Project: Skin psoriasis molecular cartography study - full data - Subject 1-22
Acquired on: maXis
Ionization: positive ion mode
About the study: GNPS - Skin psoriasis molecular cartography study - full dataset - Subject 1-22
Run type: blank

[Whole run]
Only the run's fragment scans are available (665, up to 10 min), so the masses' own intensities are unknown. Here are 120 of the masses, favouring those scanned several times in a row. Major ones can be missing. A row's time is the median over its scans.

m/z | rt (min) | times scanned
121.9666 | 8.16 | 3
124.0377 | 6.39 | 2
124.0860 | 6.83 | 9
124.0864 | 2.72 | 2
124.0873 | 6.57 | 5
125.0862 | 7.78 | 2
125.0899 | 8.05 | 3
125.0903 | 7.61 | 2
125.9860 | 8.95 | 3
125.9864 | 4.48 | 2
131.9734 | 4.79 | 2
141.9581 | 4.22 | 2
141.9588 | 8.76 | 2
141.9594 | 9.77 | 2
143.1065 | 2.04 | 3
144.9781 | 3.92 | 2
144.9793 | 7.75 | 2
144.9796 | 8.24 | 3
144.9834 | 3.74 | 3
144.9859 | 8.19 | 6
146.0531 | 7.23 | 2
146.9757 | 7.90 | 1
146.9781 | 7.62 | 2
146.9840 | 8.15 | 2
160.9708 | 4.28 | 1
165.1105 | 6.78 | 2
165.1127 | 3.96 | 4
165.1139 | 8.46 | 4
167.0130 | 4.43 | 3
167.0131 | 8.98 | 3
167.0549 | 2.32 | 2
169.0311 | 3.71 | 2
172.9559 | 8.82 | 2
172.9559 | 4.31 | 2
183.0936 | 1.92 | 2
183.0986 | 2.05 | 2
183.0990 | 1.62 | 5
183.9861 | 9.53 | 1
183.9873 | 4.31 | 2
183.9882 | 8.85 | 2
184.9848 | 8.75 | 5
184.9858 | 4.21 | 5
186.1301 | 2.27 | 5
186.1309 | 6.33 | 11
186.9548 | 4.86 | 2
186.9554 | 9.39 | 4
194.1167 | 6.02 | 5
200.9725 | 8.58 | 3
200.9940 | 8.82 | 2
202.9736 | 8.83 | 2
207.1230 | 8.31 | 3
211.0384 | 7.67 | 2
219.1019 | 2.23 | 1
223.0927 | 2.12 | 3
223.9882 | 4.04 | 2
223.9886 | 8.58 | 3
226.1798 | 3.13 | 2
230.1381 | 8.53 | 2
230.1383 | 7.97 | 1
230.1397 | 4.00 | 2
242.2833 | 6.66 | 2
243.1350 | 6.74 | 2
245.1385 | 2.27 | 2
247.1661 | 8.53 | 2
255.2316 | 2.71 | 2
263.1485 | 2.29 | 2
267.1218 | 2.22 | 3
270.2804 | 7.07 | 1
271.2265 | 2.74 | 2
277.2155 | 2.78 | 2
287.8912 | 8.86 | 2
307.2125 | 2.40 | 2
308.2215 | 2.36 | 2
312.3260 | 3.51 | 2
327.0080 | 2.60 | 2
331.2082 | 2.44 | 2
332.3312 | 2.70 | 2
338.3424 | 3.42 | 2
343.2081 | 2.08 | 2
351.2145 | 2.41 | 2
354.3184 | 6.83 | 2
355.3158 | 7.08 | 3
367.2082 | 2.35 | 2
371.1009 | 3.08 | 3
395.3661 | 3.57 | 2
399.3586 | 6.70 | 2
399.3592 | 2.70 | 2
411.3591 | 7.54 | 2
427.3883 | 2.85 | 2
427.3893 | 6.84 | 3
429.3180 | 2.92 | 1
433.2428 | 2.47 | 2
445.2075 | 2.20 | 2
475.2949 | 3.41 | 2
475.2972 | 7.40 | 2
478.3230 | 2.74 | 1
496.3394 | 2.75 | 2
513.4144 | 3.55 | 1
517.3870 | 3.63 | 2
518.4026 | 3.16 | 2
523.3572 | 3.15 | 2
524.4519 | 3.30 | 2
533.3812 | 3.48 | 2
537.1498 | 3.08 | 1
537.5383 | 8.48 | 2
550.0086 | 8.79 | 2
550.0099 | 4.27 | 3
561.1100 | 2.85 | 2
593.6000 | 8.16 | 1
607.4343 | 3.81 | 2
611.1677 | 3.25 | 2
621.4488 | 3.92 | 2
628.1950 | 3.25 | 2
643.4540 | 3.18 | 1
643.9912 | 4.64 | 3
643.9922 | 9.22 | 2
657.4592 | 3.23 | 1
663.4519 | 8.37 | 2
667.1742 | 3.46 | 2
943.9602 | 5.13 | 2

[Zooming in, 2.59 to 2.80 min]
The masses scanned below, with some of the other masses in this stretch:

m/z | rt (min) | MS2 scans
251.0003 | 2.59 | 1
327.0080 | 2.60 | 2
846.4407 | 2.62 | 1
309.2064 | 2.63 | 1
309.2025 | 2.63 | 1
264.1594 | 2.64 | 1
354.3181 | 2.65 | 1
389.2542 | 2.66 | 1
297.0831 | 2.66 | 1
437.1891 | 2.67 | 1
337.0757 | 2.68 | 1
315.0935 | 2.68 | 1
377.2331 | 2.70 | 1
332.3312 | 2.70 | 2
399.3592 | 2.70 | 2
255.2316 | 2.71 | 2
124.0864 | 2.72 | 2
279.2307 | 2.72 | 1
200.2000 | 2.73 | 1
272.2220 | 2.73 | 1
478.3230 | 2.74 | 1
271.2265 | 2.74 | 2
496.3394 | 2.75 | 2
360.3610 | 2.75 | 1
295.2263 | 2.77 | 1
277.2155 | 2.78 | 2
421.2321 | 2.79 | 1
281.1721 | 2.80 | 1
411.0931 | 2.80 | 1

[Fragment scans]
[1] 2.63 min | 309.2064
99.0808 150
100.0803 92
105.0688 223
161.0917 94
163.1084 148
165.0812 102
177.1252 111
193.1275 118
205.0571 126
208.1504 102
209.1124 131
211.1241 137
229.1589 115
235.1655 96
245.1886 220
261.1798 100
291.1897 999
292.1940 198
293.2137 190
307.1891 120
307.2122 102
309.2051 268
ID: Tentative composition C18H29O4+. Some main peaks are unassigned, so the spectrum may be mixed.

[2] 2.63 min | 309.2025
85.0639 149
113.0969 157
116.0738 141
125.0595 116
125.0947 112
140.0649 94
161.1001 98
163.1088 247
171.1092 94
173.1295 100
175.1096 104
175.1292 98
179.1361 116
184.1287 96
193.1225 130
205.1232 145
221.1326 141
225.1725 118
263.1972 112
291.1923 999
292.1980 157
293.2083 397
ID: Mass differences fit H2O to 291.1923, CH2O2 to 263.1972. Small ions: 113.0969 C7H13O+. Tentative formulas, best first: C13H29N2O6+ 0.24; C16H30NaO4+ 0.10. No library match.

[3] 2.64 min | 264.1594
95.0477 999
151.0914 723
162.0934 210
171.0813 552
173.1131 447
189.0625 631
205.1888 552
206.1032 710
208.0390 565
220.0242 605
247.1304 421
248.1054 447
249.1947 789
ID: Ion formula C15H22NO3+; adduct and structure open. Some main peaks are unassigned, so the spectrum may be mixed.

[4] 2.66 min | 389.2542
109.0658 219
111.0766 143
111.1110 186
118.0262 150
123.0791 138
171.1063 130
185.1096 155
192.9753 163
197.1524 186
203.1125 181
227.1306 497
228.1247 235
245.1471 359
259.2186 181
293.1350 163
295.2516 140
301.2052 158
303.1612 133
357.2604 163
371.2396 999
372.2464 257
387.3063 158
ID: Small ions: 109.0658 C7H9O+. No confident formula. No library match.

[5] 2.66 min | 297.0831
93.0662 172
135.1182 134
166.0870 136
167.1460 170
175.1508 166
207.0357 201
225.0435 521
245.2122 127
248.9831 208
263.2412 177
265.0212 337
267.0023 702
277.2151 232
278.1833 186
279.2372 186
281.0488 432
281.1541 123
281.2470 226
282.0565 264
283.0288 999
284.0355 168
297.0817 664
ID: No confident formula. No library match.

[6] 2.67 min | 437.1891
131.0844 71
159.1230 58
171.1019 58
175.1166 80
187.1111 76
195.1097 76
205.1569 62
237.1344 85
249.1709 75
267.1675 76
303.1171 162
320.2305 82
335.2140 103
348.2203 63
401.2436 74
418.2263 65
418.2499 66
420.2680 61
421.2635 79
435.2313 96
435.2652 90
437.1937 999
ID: Small ions: 159.1230 C6H15N4O+. No confident formula. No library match.

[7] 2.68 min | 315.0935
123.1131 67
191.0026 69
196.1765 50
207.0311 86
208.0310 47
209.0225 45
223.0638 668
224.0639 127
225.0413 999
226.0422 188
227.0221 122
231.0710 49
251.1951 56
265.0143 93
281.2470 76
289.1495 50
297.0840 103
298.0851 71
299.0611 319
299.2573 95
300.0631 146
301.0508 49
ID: Reads as siloxane background ion. (p = 0.95)

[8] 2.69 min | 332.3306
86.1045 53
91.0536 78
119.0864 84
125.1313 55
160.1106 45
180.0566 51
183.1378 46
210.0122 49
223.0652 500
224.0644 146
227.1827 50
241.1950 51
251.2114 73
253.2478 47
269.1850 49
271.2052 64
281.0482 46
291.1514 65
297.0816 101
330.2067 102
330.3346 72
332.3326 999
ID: Tentative composition C23H42N+. A better scan would help confirm this.

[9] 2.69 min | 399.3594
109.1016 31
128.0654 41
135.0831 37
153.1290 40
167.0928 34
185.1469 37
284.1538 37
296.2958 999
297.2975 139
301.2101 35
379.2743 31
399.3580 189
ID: [M+H]+ of C23H46N2O3; probably pendecamaine, CCCCCCCCCCCCCCCC(=O)NCCC[N+](C)(C)CC(=O)[O-] or a near isomer. A better scan would help confirm this. (p = 0.76).
Peak assignments: 296.2958 C19H38NO+; 399.3580 C23H47N2O3+ (precursor)

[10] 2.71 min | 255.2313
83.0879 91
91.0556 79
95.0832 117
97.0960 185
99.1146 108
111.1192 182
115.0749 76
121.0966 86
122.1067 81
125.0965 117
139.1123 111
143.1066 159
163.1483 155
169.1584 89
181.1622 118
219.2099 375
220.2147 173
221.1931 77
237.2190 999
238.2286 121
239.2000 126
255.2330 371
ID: Ion formula C16H31O2+; adduct and structure open.

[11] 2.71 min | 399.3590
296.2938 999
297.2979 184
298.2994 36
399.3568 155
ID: [M+H]+ of C23H46N2O3; probably pendecamaine, CCCCCCCCCCCCCCCC(=O)NCCC[N+](C)(C)CC(=O)[O-] or a near isomer. (p = 0.80). Likely class: Carboxylic acids and derivatives.
Peak assignments: 296.2938 C19H38NO+; 399.3568 C23H47N2O3+ (precursor)

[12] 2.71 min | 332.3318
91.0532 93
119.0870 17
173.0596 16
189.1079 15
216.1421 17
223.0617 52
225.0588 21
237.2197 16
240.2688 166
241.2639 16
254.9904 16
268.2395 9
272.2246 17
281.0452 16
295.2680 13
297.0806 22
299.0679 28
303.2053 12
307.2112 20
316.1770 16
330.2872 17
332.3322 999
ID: Benzyl-dimethyl-tetradecylammonium, CCCCCCCCCCCCCC[N+](C)(C)Cc1ccccc1 or a close isomer (C23H42N, [M]+). (p = 0.97).
Ranked candidates: Benzyl-dimethyl-tetradecylammonium, CCCCCCCCCCCCCC[N+](C)(C)Cc1ccccc1 as [M]+, p=43%; N-benzylhexadecan-1-amine, CCCCCCCCCCCCCCCCNCc1ccccc1 as [M+H]+, p=4%; not listed, p=53%
Peak assignments: 91.0532 C7H7+; 240.2688 C16H34N+; 332.3322 C23H42N+ (precursor)

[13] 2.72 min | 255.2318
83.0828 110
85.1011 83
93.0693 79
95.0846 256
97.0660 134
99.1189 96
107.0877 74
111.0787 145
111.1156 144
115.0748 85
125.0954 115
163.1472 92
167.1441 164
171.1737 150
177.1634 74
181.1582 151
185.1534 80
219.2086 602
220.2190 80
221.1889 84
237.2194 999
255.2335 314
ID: Ion formula C16H31O2+; adduct and structure open. (p = 1.00).
Peak assignments: 85.1011 C6H13+; 93.0693 C7H9+; 95.0846 C7H11+; 111.1156 C8H15+; 115.0748 C6H11O2+; 125.0954 C8H13O+; 167.1441 C11H19O+; 171.1737 C11H23O+; 177.1634 C13H21+; 181.1582 C12H21O+; 185.1534 C11H21O2+; 221.1889 C15H25O+; 237.2194 C16H29O+; 255.2335 C16H31O2+ (precursor)

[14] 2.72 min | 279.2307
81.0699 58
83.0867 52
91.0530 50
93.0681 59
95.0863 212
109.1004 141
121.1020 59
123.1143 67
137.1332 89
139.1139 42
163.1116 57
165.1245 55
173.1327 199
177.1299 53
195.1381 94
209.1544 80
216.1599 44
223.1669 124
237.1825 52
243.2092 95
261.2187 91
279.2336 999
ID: A weak lead: FA 18:3, C18H30O2, [M+H]+.

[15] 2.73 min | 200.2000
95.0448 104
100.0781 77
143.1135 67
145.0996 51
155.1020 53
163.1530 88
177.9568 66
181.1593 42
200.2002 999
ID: Tentative composition C12H26NO+.

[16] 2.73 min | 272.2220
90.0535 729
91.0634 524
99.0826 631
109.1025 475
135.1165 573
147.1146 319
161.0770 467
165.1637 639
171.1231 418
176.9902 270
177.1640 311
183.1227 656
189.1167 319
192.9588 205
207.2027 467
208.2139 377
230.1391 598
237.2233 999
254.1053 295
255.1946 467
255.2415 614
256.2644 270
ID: Mass differences fit NH3 to 255.1946. Small ions: 165.1637 C12H21+. No confident formula. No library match.

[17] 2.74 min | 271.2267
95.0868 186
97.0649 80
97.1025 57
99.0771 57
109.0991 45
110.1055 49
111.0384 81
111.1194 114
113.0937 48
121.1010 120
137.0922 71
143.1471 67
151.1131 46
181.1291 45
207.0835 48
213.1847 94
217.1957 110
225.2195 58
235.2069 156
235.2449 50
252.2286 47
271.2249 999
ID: Ion formula C16H31O3+; adduct and structure open.

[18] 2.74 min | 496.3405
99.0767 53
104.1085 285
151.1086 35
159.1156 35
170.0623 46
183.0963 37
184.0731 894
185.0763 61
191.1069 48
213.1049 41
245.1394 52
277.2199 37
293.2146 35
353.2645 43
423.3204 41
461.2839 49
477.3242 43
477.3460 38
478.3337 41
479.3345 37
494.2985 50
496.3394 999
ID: Ion formula C24H51NO7P+; adduct and structure open. (p = 0.99).
Peak assignments: 184.0731 C5H15NO4P+; 191.1069 C12H15O2+; 423.3204 C22H48O5P+; 496.3394 C24H51NO7P+ (precursor)

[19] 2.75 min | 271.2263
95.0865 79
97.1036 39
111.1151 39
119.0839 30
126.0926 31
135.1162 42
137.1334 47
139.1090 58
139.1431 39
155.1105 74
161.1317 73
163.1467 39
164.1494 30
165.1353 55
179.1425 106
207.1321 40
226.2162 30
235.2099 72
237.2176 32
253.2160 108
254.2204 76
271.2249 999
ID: Ion formula C16H31O3+; adduct and structure open.

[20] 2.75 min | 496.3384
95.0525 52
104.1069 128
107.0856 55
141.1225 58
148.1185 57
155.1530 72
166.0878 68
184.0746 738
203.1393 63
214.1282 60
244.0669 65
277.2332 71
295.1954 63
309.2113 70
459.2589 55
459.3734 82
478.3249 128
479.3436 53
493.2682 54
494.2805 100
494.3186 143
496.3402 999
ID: Level 3: LPC 16:0 | C24H50NO7P | [M+H]+. Branching and the place of the chain on the backbone are not determined.
Peak assignments: 104.1069 C5H14NO+; 107.0856 C8H11+; 496.3402 C24H51NO7P+ (precursor)

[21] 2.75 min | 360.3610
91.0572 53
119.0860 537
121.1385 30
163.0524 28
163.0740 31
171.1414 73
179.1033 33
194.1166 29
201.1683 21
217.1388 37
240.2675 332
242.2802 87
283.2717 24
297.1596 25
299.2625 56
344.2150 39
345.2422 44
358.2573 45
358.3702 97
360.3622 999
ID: Ion formula C25H46N+; adduct and structure open. A better scan would help confirm this. (p = 0.97).
Peak assignments: 119.0860 C9H11+; 240.2675 C16H34N+; 360.3622 C25H46N+ (precursor)

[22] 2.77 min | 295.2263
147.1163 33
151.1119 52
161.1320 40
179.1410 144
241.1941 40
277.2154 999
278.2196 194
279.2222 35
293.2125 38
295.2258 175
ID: Ion C18H31O3+, likely [M+H]+ of C18H30O3; structure open. (p = 0.91).
Peak assignments: 151.1119 C10H15O+; 241.1941 C18H25+; 277.2154 C18H29O2+; 295.2258 C18H31O3+ (precursor)

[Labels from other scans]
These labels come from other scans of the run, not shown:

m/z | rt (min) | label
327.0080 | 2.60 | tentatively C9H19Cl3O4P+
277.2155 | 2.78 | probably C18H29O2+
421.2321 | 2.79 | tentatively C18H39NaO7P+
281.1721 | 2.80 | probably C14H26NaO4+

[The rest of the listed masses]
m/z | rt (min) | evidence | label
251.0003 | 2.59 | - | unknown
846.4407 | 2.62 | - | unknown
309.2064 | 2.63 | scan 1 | tentatively C18H29O4+ (the spectrum may be mixed)
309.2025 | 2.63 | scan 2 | unknown
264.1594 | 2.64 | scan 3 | probably C15H22NO3+ (the spectrum may be mixed)
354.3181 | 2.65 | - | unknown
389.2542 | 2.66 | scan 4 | unknown
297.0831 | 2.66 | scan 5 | unknown
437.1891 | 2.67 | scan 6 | unknown
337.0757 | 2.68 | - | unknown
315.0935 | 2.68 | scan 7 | probably a siloxane background ion
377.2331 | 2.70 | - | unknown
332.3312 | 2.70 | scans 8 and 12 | Benzyl-dimethyl-tetradecylammonium or an isomer, C23H42N [M]+, usually a lab contaminant
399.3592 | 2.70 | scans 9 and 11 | likely pendecamaine or an isomer, C23H46N2O3 [M+H]+, usually a lab contaminant
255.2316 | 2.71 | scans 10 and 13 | probably C16H31O2+
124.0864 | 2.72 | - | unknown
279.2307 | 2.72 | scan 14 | tentatively FA 18:3, C18H30O2 [M+H]+
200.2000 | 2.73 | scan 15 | tentatively C12H26NO+
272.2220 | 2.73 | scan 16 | unknown
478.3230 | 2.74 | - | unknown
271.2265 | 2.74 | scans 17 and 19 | probably C16H31O3+
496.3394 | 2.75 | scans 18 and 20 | LPC 16:0, C24H50NO7P [M+H]+
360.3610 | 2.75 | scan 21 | probably C25H46N+
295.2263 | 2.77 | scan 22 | probably C18H30O3 [M+H]+
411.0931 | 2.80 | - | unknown